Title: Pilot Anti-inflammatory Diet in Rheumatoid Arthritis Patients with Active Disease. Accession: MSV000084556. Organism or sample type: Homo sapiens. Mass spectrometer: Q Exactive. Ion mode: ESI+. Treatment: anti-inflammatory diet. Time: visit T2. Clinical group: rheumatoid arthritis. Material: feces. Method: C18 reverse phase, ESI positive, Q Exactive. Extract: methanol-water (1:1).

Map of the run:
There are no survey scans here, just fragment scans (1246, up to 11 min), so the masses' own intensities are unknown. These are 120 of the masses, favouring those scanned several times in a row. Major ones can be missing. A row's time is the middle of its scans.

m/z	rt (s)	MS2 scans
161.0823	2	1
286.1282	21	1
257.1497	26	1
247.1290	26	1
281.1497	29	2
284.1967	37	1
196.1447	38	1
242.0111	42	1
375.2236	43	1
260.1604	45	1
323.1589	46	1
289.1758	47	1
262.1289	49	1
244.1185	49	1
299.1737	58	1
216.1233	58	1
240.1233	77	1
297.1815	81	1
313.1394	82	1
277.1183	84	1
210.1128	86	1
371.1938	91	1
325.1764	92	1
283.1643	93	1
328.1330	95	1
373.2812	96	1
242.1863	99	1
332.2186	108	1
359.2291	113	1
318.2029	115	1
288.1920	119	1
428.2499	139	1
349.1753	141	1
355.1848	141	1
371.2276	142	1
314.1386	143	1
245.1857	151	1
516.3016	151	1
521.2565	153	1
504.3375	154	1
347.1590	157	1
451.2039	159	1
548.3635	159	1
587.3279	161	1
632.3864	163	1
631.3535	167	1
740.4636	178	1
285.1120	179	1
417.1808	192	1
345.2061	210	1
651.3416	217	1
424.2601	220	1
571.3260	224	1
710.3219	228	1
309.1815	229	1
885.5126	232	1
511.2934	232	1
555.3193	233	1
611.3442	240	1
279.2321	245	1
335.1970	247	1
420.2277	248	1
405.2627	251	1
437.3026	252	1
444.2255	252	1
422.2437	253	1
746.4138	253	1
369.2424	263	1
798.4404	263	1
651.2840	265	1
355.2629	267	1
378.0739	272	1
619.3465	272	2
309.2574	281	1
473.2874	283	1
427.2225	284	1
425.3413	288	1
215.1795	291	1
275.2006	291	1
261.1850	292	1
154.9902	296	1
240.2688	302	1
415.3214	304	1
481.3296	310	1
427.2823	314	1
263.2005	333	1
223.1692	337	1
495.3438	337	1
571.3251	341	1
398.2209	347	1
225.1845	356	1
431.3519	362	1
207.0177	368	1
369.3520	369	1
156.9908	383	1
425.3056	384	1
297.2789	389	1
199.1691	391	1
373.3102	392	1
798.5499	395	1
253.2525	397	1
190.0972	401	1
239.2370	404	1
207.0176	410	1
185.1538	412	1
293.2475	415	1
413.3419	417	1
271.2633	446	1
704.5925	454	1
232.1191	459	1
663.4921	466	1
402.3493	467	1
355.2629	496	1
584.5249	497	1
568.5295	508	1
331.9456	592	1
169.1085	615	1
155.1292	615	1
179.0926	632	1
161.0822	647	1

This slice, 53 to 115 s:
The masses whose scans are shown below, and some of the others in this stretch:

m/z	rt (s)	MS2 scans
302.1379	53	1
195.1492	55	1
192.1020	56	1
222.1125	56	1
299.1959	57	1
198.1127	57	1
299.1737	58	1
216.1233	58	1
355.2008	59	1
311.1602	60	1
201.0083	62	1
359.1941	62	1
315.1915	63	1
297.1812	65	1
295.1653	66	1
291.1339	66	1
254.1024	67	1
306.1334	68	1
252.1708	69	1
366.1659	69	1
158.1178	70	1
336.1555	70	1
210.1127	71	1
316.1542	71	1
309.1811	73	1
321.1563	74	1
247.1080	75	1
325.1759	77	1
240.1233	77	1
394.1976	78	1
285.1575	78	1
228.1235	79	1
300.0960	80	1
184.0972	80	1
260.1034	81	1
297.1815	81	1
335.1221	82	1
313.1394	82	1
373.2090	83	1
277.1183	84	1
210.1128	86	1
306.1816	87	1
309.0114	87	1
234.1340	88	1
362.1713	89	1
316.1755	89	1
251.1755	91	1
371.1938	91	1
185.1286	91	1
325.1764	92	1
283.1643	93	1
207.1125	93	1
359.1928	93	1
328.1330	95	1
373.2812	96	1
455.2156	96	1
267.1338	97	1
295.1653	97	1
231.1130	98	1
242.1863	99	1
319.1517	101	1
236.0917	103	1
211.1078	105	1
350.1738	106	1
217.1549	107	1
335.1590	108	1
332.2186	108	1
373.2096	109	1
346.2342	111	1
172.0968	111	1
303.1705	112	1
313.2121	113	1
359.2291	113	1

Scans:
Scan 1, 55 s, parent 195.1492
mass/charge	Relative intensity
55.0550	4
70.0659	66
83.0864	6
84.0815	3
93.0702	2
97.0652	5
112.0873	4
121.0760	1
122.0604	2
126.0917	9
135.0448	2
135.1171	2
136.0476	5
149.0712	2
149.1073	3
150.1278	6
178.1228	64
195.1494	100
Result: Ion formula C11H19N2O+; adduct and structure open. Confidence 0.99.
Assigned peaks: 55.0550 = C4H7+; 70.0659 = C4H8N+; 83.0864 = C6H11+; 97.0652 = C6H9O+ (C5H10N2 lost); 126.0917 = C7H12NO+ (C4H7N lost); 149.1073 = C9H13N2+ (C2H6O lost); 150.1278 = C10H16N+ (CH3NO lost); 178.1228 = C11H16NO+ (NH3 lost); 195.1494 = C11H19N2O+ precursor

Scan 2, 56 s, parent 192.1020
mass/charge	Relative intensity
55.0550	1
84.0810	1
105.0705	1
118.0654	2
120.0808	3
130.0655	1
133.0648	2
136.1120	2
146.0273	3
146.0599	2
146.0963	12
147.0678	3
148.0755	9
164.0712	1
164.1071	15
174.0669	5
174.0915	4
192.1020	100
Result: Ion formula C11H14NO2+; adduct and structure open. Confidence 0.98.
Assigned peaks: 55.0550 = C4H7+; 84.0810 = C5H10N+; 105.0705 = C8H9+ (C3H5NO2 lost); 118.0654 = C8H8N+ (C3H6O2 lost); 120.0808 = C8H10N+ (C3H4O2 lost); 130.0655 = C9H8N+ (C2H6O2 lost); 133.0648 = C9H9O+ (C2H5NO lost); 136.1120 = C9H14N+ (C2O2 lost); 146.0599 = C9H8NO+ (C2H6O lost); 146.0963 = C10H12N+ (CH2O2 lost); 147.0678 = C9H9NO+•; 148.0755 = C9H10NO+ (C2H4O lost); 164.0712 = C9H10NO2+ (C2H4 lost); 164.1071 = C10H14NO+ (CO lost); 174.0915 = C11H12NO+ (H2O lost); 192.1020 = C11H14NO2+ precursor

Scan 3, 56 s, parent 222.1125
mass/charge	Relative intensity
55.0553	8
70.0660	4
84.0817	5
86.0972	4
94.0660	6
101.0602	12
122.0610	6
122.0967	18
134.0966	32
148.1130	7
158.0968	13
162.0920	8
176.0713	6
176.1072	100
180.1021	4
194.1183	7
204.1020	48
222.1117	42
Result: C12H16NO3+; most likely C12H15NO3 as [M+H]+. No structure assigned. Confidence 0.94.
Assigned peaks: 55.0553 = C4H7+; 70.0660 = C4H8N+; 84.0817 = C5H10N+; 86.0972 = C5H12N+; 94.0660 = C6H8N+; 101.0602 = C5H9O2+; 122.0610 = C7H8NO+; 122.0967 = C8H12N+; 134.0966 = C9H12N+ (C3H4O3 lost); 148.1130 = C10H14N+ (C2H2O3 lost); 158.0968 = C11H12N+ (CH2O2 + H2O lost); 162.0920 = C10H12NO+ (C2H4O2 lost); 176.0713 = C10H10NO2+ (C2H6O lost); 176.1072 = C11H14NO+ (CH2O2 lost); 180.1021 = C10H14NO2+ (C2H2O lost); 194.1183 = C11H16NO2+ (CO lost); 204.1020 = C12H14NO2+ (H2O lost); 222.1117 = C12H16NO3+ precursor

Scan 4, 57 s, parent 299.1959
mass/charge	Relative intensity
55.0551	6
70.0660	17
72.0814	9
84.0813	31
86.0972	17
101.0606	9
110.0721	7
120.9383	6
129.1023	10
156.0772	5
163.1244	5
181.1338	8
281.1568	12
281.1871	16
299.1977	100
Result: Ion formula probably C15H27N2O4+. Confidence 0.68.
Assigned peaks: 55.0551 = C4H7+; 70.0660 = C4H8N+; 72.0814 = C4H10N+; 84.0813 = C5H10N+; 86.0972 = C5H12N+; 101.0606 = C5H9O2+; 129.1023 = C6H13N2O+; 181.1338 = C10H17N2O+; 281.1871 = C15H25N2O3+ (H2O lost); 299.1977 = C15H27N2O4+ precursor

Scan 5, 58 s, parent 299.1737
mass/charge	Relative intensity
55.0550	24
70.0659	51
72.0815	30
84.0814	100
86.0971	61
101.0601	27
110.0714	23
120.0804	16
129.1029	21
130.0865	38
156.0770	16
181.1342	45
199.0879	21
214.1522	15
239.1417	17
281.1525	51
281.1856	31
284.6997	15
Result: By mass alone: 130.0865 C6H12NO2+, 129.1029 C6H13N2O+, 110.0714 C5H8N3+, 101.0601 C5H9O2+, 86.0971 C5H12N+, 84.0814 C5H10N+, 72.0815 C4H10N+. Often a marker: 110.0714 (histidine immonium), 86.0971 (leucine or isoleucine immonium), 84.0814 (lysine or pipecolate immonium); isomers are possible.

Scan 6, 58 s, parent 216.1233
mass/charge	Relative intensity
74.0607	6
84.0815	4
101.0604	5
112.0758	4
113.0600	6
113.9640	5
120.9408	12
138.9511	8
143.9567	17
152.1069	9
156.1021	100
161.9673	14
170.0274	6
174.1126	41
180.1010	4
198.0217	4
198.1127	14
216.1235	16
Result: Ion formula C10H18NO4+; adduct and structure open. This ion alone may not settle the call. Confidence 0.91.
Assigned peaks: 74.0607 = C3H8NO+; 84.0815 = C5H10N+; 101.0604 = C5H9O2+; 113.0600 = C6H9O2+; 152.1069 = C9H14NO+ (CH2O2 + H2O lost); 156.1021 = C8H14NO2+ (C2H4O2 lost); 174.1126 = C8H16NO3+ (C2H2O lost); 198.1127 = C10H16NO3+ (H2O lost); 216.1235 = C10H18NO4+ precursor

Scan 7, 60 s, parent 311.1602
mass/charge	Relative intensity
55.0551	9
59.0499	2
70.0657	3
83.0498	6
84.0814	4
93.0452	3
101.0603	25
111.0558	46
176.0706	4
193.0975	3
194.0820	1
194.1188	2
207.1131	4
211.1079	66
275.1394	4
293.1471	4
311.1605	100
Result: Ion formula C15H23N2O5+; adduct and structure open. This ion alone may not settle the call. Confidence 0.92.
Assigned peaks: 55.0551 = C4H7+; 70.0657 = C4H8N+; 83.0498 = C5H7O+; 84.0814 = C5H10N+; 93.0452 = C5H5N2+; 101.0603 = C5H9O2+; 111.0558 = C5H7N2O+; 176.0706 = C10H10NO2+; 193.0975 = C10H13N2O2+; 207.1131 = C11H15N2O2+; 211.1079 = C10H15N2O3+; 275.1394 = C15H19N2O3+ (2 H2O lost); 311.1605 = C15H23N2O5+ precursor

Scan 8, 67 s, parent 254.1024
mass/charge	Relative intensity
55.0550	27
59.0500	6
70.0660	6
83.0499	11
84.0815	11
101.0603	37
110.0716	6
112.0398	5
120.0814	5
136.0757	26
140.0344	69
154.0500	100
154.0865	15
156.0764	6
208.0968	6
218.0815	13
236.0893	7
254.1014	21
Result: Ion formula C12H16NO5+; adduct and structure open. Confidence 0.99.
Assigned peaks: 55.0550 = C4H7+; 59.0500 = C3H7O+; 70.0660 = C4H8N+; 83.0499 = C5H7O+; 84.0815 = C5H10N+; 101.0603 = C5H9O2+; 112.0398 = C5H6NO2+; 120.0814 = C8H10N+; 136.0757 = C8H10NO+; 140.0344 = C6H6NO3+; 154.0500 = C7H8NO3+; 154.0865 = C8H12NO2+; 208.0968 = C11H14NO3+ (CH2O2 lost); 218.0815 = C12H12NO3+ (2 H2O lost); 254.1014 = C12H16NO5+ precursor

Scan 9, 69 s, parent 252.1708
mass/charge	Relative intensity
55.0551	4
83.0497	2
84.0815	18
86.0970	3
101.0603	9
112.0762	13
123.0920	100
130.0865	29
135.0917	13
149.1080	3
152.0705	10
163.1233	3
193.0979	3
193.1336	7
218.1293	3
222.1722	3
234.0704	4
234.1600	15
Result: Ion formula C13H22N3O2+; adduct and structure open. Confidence 0.90.
Assigned peaks: 55.0551 = C4H7+; 84.0815 = C5H10N+; 101.0603 = C5H9O2+; 112.0762 = C6H10NO+; 123.0920 = C7H11N2+; 130.0865 = C6H12NO2+; 135.0917 = C8H11N2+; 152.0705 = C8H10NO2+; 193.1336 = C11H17N2O+ (C2H5NO lost); 234.1600 = C13H20N3O+ (H2O lost)

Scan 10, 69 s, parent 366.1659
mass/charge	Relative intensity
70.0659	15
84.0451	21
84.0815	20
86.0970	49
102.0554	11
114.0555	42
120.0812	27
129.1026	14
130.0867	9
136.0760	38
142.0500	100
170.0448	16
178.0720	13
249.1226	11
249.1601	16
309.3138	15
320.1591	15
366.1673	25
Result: C17H24N3O6+; most likely C17H23N3O6 as [M+H]+. No structure assigned. Confidence 0.79.
Assigned peaks: 70.0659 = C4H8N+; 84.0451 = C4H6NO+; 84.0815 = C5H10N+; 86.0970 = C5H12N+; 102.0554 = C4H8NO2+; 114.0555 = C5H8NO2+; 120.0812 = C8H10N+; 129.1026 = C6H13N2O+; 130.0867 = C6H12NO2+; 136.0760 = C8H10NO+; 142.0500 = C6H8NO3+; 170.0448 = C7H8NO4+; 178.0720 = C6H12NO5+; 249.1601 = C14H21N2O2+; 366.1673 = C17H24N3O6+ precursor

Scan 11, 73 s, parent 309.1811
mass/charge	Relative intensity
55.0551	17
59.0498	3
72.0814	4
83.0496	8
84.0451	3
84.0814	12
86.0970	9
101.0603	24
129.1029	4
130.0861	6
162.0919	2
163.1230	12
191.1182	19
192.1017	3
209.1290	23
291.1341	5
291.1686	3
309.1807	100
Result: Ion formula C16H25N2O4+; adduct and structure open. Confidence 0.98.
Assigned peaks: 55.0551 = C4H7+; 59.0498 = C3H7O+; 72.0814 = C4H10N+; 83.0496 = C5H7O+; 84.0451 = C4H6NO+; 84.0814 = C5H10N+; 86.0970 = C5H12N+; 101.0603 = C5H9O2+; 129.1029 = C6H13N2O+; 130.0861 = C6H12NO2+; 162.0919 = C10H12NO+; 163.1230 = C10H15N2+; 191.1182 = C11H15N2O+; 192.1017 = C11H14NO2+; 209.1290 = C11H17N2O2+; 309.1807 = C16H25N2O4+ precursor

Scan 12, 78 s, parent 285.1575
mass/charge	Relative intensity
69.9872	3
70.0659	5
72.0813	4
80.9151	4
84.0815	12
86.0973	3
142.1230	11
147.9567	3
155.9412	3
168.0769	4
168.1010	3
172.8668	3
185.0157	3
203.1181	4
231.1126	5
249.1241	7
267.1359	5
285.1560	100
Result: By mass alone: 168.0769 C7H10N3O2+, 142.1230 C8H16NO+, 84.0815 C5H10N+, 72.0813 C4H10N+, 70.0659 C4H8N+. Often a marker: 84.0815 (lysine or pipecolate immonium), 70.0659 (proline immonium); isomers are possible.

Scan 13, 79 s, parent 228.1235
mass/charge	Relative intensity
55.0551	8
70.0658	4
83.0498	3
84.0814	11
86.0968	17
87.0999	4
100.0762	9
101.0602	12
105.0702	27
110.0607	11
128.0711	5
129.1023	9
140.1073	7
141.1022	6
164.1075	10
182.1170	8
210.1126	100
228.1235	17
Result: C11H18NO4+; most likely C11H17NO4 as [M+H]+. No structure assigned. Confidence 0.91.
Assigned peaks: 55.0551 = C4H7+; 84.0814 = C5H10N+; 86.0968 = C5H12N+; 100.0762 = C5H10NO+; 101.0602 = C5H9O2+; 105.0702 = C8H9+; 110.0607 = C6H8NO+; 128.0711 = C6H10NO2+; 140.1073 = C8H14NO+ (C3H4O3 lost); 164.1075 = C10H14NO+ (CH2O2 + H2O lost); 210.1126 = C11H16NO3+ (H2O lost); 228.1235 = C11H18NO4+ precursor

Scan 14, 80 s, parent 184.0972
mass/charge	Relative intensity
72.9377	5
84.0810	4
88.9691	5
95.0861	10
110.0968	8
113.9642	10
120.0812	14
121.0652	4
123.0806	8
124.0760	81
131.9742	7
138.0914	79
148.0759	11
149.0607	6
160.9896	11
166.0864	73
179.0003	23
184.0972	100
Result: C9H14NO3+; most likely C9H13NO3 as [M+H]+. No structure assigned. Confidence 0.84.
Assigned peaks: 84.0810 = C5H10N+; 95.0861 = C7H11+ (C2H3NO3 lost); 110.0968 = C7H12N+ (C2H2O3 lost); 120.0812 = C8H10N+ (CH2O2 + H2O lost); 121.0652 = C8H9O+ (CH5NO2 lost); 123.0806 = C8H11O+ (CH3NO2 lost); 124.0760 = C7H10NO+ (C2H4O2 lost); 138.0914 = C8H12NO+ (CH2O2 lost); 148.0759 = C9H10NO+ (2 H2O lost); 149.0607 = C9H9O2+ (H2O + NH3 lost); 166.0864 = C9H12NO2+ (H2O lost); 184.0972 = C9H14NO3+ precursor

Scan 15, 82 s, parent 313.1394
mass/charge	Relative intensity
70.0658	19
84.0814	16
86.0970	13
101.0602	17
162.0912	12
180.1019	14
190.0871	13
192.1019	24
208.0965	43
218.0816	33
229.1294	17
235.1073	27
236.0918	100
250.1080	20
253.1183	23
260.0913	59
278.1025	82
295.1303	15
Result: C14H21N2O6+; most likely C14H20N2O6 as [M+H]+. No structure assigned. Confidence 0.81.
Assigned peaks: 70.0658 = C4H8N+; 84.0814 = C5H10N+; 86.0970 = C5H12N+; 101.0602 = C5H9O2+; 162.0912 = C10H12NO+; 180.1019 = C10H14NO2+; 190.0871 = C11H12NO2+; 192.1019 = C11H14NO2+; 208.0965 = C11H14NO3+; 218.0816 = C12H12NO3+; 236.0918 = C12H14NO4+ (C2H7NO2 lost); 250.1080 = C13H16NO4+ (CH5NO2 lost); 253.1183 = C12H17N2O4+ (C2H4O2 lost); 278.1025 = C14H16NO5+ (H2O + NH3 lost); 295.1303 = C14H19N2O5+ (H2O lost)

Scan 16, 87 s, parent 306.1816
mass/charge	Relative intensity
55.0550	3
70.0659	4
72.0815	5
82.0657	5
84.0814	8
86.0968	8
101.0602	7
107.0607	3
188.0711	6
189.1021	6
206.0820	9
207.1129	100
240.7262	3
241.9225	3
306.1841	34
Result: Formula only (level 4): C16H23N3O3, [M+H]+.
Assigned peaks: 70.0659 = C4H8N+; 72.0815 = C4H10N+; 82.0657 = C5H8N+; 84.0814 = C5H10N+; 86.0968 = C5H12N+; 101.0602 = C5H9O2+; 188.0711 = C11H10NO2+; 189.1021 = C11H13N2O+; 206.0820 = C11H12NO3+; 207.1129 = C11H15N2O2+ (C5H9NO lost); 306.1841 = C16H24N3O3+ precursor

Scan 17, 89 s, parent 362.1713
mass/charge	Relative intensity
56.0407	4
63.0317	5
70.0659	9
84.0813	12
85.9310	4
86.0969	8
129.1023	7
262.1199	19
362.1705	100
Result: Tentative formulas, best first: C18H24N3O5+, score 0.82. If right, neutral C18H23N3O5, [M+H]+. If C18H24N3O5+: peaks explained: 262.1199 C13H16N3O3+, 129.1023 C6H13N2O+, 86.0969 C5H12N+, 84.0813 C5H10N+, 70.0659 C4H8N+.

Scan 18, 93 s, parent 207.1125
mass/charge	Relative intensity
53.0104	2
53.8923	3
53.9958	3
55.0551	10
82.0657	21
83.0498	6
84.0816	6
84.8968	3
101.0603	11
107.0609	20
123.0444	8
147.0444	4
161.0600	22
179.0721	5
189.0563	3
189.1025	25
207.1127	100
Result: Ion formula C11H15N2O2+; adduct and structure open. Confidence 0.97.
Assigned peaks: 55.0551 = C4H7+; 82.0657 = C5H8N+; 83.0498 = C5H7O+; 84.0816 = C5H10N+; 101.0603 = C5H9O2+; 107.0609 = C6H7N2+; 123.0444 = C7H7O2+ (C4H8N2 lost); 147.0444 = C9H7O2+ (C2H8N2 lost); 161.0600 = C10H9O2+ (CH6N2 lost); 189.1025 = C11H13N2O+ (H2O lost); 207.1127 = C11H15N2O2+ precursor

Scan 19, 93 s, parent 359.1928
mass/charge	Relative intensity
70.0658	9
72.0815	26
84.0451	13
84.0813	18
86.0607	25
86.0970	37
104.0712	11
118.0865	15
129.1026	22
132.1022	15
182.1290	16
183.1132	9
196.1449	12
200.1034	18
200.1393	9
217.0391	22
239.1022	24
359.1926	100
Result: C15H27N4O6+; most likely C15H26N4O6 as [M+H]+. No structure assigned. Confidence 0.90.
Assigned peaks: 70.0658 = C4H8N+; 72.0815 = C4H10N+; 84.0451 = C4H6NO+; 84.0813 = C5H10N+; 86.0607 = C4H8NO+; 86.0970 = C5H12N+; 104.0712 = C4H10NO2+; 118.0865 = C5H12NO2+; 129.1026 = C6H13N2O+; 132.1022 = C6H14NO2+; 182.1290 = C9H16N3O+; 183.1132 = C9H15N2O2+; 196.1449 = C10H18N3O+; 200.1034 = C8H14N3O3+; 200.1393 = C9H18N3O2+; 239.1022 = C11H15N2O4+; 359.1926 = C15H27N4O6+ precursor

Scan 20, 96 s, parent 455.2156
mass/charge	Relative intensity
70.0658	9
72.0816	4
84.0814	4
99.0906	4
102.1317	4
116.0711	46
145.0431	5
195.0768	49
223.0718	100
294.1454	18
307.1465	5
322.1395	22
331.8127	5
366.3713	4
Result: By mass alone: 116.0711 C5H10NO2+, 70.0658 C4H8N+. Tentative formulas, best first: C23H32N2NaO6+, score 0.26.

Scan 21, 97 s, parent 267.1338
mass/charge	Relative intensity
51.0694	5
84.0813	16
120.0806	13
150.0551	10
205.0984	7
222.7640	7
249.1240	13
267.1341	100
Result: Ion formula C13H19N2O4+; adduct and structure open. This ion alone may not settle the call. Confidence 0.95.
Assigned peaks: 84.0813 = C5H10N+; 120.0806 = C8H10N+; 150.0551 = C8H8NO2+; 205.0984 = C11H13N2O2+ (C2H6O2 lost); 249.1240 = C13H17N2O3+ (H2O lost); 267.1341 = C13H19N2O4+ precursor

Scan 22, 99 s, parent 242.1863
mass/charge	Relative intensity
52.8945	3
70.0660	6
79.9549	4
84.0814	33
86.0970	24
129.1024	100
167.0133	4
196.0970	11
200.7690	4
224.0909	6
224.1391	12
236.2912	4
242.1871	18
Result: Ion formula C12H24N3O2+; adduct and structure open. Confidence 0.98.
Ranked candidates: isoleucyl-lysine, CCC(C)C(N)C(=O)NC(CCCCN)C(=O)O as [M+H-H2O]+ (9%); 3-(4-aminobutyl)-6-(2-methylpropyl)piperazine-2,5-dione, CC(C)CC1NC(=O)C(CCCCN)NC1=O as [M+H]+ (8%); not listed (83%)
Assigned peaks: 70.0660 = C4H8N+; 84.0814 = C5H10N+; 86.0970 = C5H12N+; 129.1024 = C6H13N2O+; 242.1871 = C12H24N3O2+ precursor

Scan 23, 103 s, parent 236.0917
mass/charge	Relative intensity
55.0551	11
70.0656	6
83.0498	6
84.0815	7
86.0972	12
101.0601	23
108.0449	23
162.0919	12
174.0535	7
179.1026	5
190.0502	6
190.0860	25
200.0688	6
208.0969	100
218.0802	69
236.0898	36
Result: Ion formula C12H14NO4+; adduct and structure open. Confidence 0.99.
Assigned peaks: 55.0551 = C4H7+; 70.0656 = C4H8N+; 83.0498 = C5H7O+; 84.0815 = C5H10N+; 101.0601 = C5H9O2+; 108.0449 = C6H6NO+; 162.0919 = C10H12NO+ (C2H2O3 lost); 190.0502 = C10H8NO3+ (C2H6O lost); 190.0860 = C11H12NO2+ (CH2O2 lost); 208.0969 = C11H14NO3+ (CO lost); 236.0898 = C12H14NO4+ precursor

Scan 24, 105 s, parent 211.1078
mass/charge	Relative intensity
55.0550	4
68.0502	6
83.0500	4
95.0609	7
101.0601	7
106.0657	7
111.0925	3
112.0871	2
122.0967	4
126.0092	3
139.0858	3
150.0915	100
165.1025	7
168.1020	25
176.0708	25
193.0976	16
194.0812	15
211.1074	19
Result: C10H15N2O3+; most likely C10H14N2O3 as [M+H]+. No structure assigned. Confidence 0.97.
Ranked candidates for C10H14N2O3 [M+H]+: NC(=O)c1ccn(CCCCC(=O)O)c1 (in silico) (10%); not listed (90%)
Assigned peaks: 68.0502 = C4H6N+; 83.0500 = C5H7O+; 95.0609 = C5H7N2+; 101.0601 = C5H9O2+; 106.0657 = C7H8N+; 122.0967 = C8H12N+ (C2H3NO3 lost); 150.0915 = C9H12NO+ (CH3NO2 lost); 165.1025 = C9H13N2O+ (CH2O2 lost); 168.1020 = C9H14NO2+ (HNCO lost); 176.0708 = C10H10NO2+ (H2O + NH3 lost); 193.0976 = C10H13N2O2+ (H2O lost); 194.0812 = C10H12NO3+ (NH3 lost); 211.1074 = C10H15N2O3+ precursor

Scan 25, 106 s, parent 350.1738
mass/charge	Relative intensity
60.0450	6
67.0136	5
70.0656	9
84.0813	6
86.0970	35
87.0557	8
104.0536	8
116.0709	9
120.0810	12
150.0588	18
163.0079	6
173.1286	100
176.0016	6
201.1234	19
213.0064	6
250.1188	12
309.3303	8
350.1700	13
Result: C14H28N3O5S+; most likely C14H27N3O5S as [M+H]+. No structure assigned. Confidence 0.95. Class: Carboxylic acids and derivatives.
Ranked candidates for C14H27N3O5S [M+H]+: Ser-Ile-Met, CCC(C)C(NC(=O)C(N)CO)C(=O)NC(CCSC)C(=O)O (11%); Ser-Leu-Met, CSCCC(NC(=O)C(CC(C)C)NC(=O)C(N)CO)C(=O)O (6%); not listed (83%)
Assigned peaks: 60.0450 = C2H6NO+; 70.0656 = C4H8N+; 84.0813 = C5H10N+; 86.0970 = C5H12N+; 87.0557 = C3H7N2O+; 104.0536 = C4H10NS+; 116.0709 = C5H10NO2+; 120.0810 = C8H10N+; 150.0588 = C5H12NO2S+; 173.1286 = C8H17N2O2+; 176.0016 = C5H6NO4S+; 201.1234 = C9H17N2O3+; 250.1188 = C12H16N3O3+

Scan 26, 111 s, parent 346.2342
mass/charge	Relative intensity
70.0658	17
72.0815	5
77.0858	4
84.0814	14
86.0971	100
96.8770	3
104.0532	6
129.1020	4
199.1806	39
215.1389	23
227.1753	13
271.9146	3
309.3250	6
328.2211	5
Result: C16H32N3O5+; most likely C16H31N3O5 as [M+H]+. No structure assigned. Confidence 0.96. Class: Polypeptides.
Assigned peaks: 70.0658 = C4H8N+; 72.0815 = C4H10N+; 84.0814 = C5H10N+; 86.0971 = C5H12N+; 199.1806 = C11H23N2O+; 215.1389 = C10H19N2O3+; 227.1753 = C12H23N2O2+

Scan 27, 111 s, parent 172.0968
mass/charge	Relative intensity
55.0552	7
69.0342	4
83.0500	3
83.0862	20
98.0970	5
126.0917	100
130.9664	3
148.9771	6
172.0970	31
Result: C8H14NO3+; most likely C8H13NO3 as [M+H]+. No structure assigned. Confidence 0.96.
Assigned peaks: 55.0552 = C4H7+; 69.0342 = C4H5O+; 83.0862 = C6H11+ (C2H3NO3 lost); 98.0970 = C6H12N+ (C2H2O3 lost); 126.0917 = C7H12NO+ (CH2O2 lost); 172.0970 = C8H14NO3+ precursor

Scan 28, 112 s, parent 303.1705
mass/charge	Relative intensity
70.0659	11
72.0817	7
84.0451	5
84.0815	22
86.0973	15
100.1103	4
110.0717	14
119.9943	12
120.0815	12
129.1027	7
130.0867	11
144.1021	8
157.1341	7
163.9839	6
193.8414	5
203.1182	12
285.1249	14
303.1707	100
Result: Ion formula probably C17H23N2O3+. Confidence 0.70.
Assigned peaks: 70.0659 = C4H8N+; 72.0817 = C4H10N+; 84.0451 = C4H6NO+; 84.0815 = C5H10N+; 86.0973 = C5H12N+; 120.0815 = C8H10N+; 129.1027 = C6H13N2O+; 130.0867 = C6H12NO2+; 144.1021 = C7H14NO2+; 157.1341 = C8H17N2O+; 203.1182 = C12H15N2O+; 303.1707 = C17H23N2O3+ precursor

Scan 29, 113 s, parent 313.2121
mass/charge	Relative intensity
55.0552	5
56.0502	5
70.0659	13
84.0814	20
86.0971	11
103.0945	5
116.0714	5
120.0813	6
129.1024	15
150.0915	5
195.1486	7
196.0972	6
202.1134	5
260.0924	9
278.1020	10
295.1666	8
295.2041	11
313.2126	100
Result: Ion formula C16H29N2O4+; adduct and structure open. Confidence 0.91.
Assigned peaks: 55.0552 = C4H7+; 56.0502 = C3H6N+; 70.0659 = C4H8N+; 84.0814 = C5H10N+; 86.0971 = C5H12N+; 116.0714 = C5H10NO2+; 120.0813 = C8H10N+; 129.1024 = C6H13N2O+; 150.0915 = C9H12NO+; 196.0972 = C10H14NO3+; 313.2126 = C16H29N2O4+ precursor

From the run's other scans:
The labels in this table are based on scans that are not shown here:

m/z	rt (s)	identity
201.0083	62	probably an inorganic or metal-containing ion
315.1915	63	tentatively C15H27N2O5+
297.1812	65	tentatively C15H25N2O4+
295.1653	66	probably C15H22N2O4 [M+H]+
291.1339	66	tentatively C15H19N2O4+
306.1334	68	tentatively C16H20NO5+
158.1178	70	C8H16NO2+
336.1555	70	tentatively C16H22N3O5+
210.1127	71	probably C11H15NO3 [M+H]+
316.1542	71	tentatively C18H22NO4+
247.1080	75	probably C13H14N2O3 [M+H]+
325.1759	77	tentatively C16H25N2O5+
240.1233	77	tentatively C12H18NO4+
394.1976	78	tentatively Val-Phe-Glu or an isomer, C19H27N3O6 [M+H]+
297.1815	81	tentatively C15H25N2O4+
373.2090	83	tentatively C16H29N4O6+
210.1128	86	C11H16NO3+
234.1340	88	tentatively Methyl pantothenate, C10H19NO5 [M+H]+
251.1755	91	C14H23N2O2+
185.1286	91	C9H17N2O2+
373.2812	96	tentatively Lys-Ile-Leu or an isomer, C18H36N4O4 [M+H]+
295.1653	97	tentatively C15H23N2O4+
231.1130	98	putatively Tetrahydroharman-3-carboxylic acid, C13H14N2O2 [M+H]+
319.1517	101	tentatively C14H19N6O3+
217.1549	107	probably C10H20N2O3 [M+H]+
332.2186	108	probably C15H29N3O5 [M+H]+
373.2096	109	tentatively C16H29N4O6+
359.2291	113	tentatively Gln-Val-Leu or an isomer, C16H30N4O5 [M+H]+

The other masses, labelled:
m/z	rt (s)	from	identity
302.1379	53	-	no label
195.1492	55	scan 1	C11H19N2O+
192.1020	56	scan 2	C11H14NO2+
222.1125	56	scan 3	probably C12H15NO3 [M+H]+
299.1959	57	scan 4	tentatively C15H27N2O4+
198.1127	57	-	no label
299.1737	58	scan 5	no label
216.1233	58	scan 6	probably C10H18NO4+
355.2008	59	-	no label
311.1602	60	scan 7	probably C15H23N2O5+
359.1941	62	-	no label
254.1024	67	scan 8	C12H16NO5+
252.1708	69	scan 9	C13H22N3O2+
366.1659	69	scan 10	probably C17H23N3O6 [M+H]+
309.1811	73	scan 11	C16H25N2O4+
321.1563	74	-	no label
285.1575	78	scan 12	no label
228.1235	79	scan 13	probably C11H17NO4 [M+H]+
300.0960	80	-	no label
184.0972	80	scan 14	probably C9H13NO3 [M+H]+
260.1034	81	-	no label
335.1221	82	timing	probably [M+Na]+ of the molecule that gives 313.1394 (C14H20N2O6)
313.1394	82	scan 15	probably C14H20N2O6 [M+H]+
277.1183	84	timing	probably [M+H-2H2O]+ of the molecule that gives 313.1394 (C14H20N2O6)
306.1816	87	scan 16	probably C16H23N3O3 [M+H]+
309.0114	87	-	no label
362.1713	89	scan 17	no label
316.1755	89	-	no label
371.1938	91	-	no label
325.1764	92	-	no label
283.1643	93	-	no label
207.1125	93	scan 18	C11H15N2O2+
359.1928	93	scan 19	probably C15H26N4O6 [M+H]+
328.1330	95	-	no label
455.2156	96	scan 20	no label
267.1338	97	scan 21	probably C13H19N2O4+
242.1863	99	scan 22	C12H24N3O2+
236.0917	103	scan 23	C12H14NO4+
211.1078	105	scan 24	probably C10H14N2O3 [M+H]+
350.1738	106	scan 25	probably C14H27N3O5S [M+H]+
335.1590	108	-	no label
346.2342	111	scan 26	probably C16H31N3O5 [M+H]+
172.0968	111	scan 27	probably C8H13NO3 [M+H]+
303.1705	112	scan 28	tentatively C17H23N2O3+
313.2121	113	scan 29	C16H29N2O4+

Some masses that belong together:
- At 82 s, 3 masses probably come from one molecule, C14H20N2O6: 313.1394 [M+H]+, 335.1221 [M+Na]+ and 277.1183 [M+H-2H2O]+.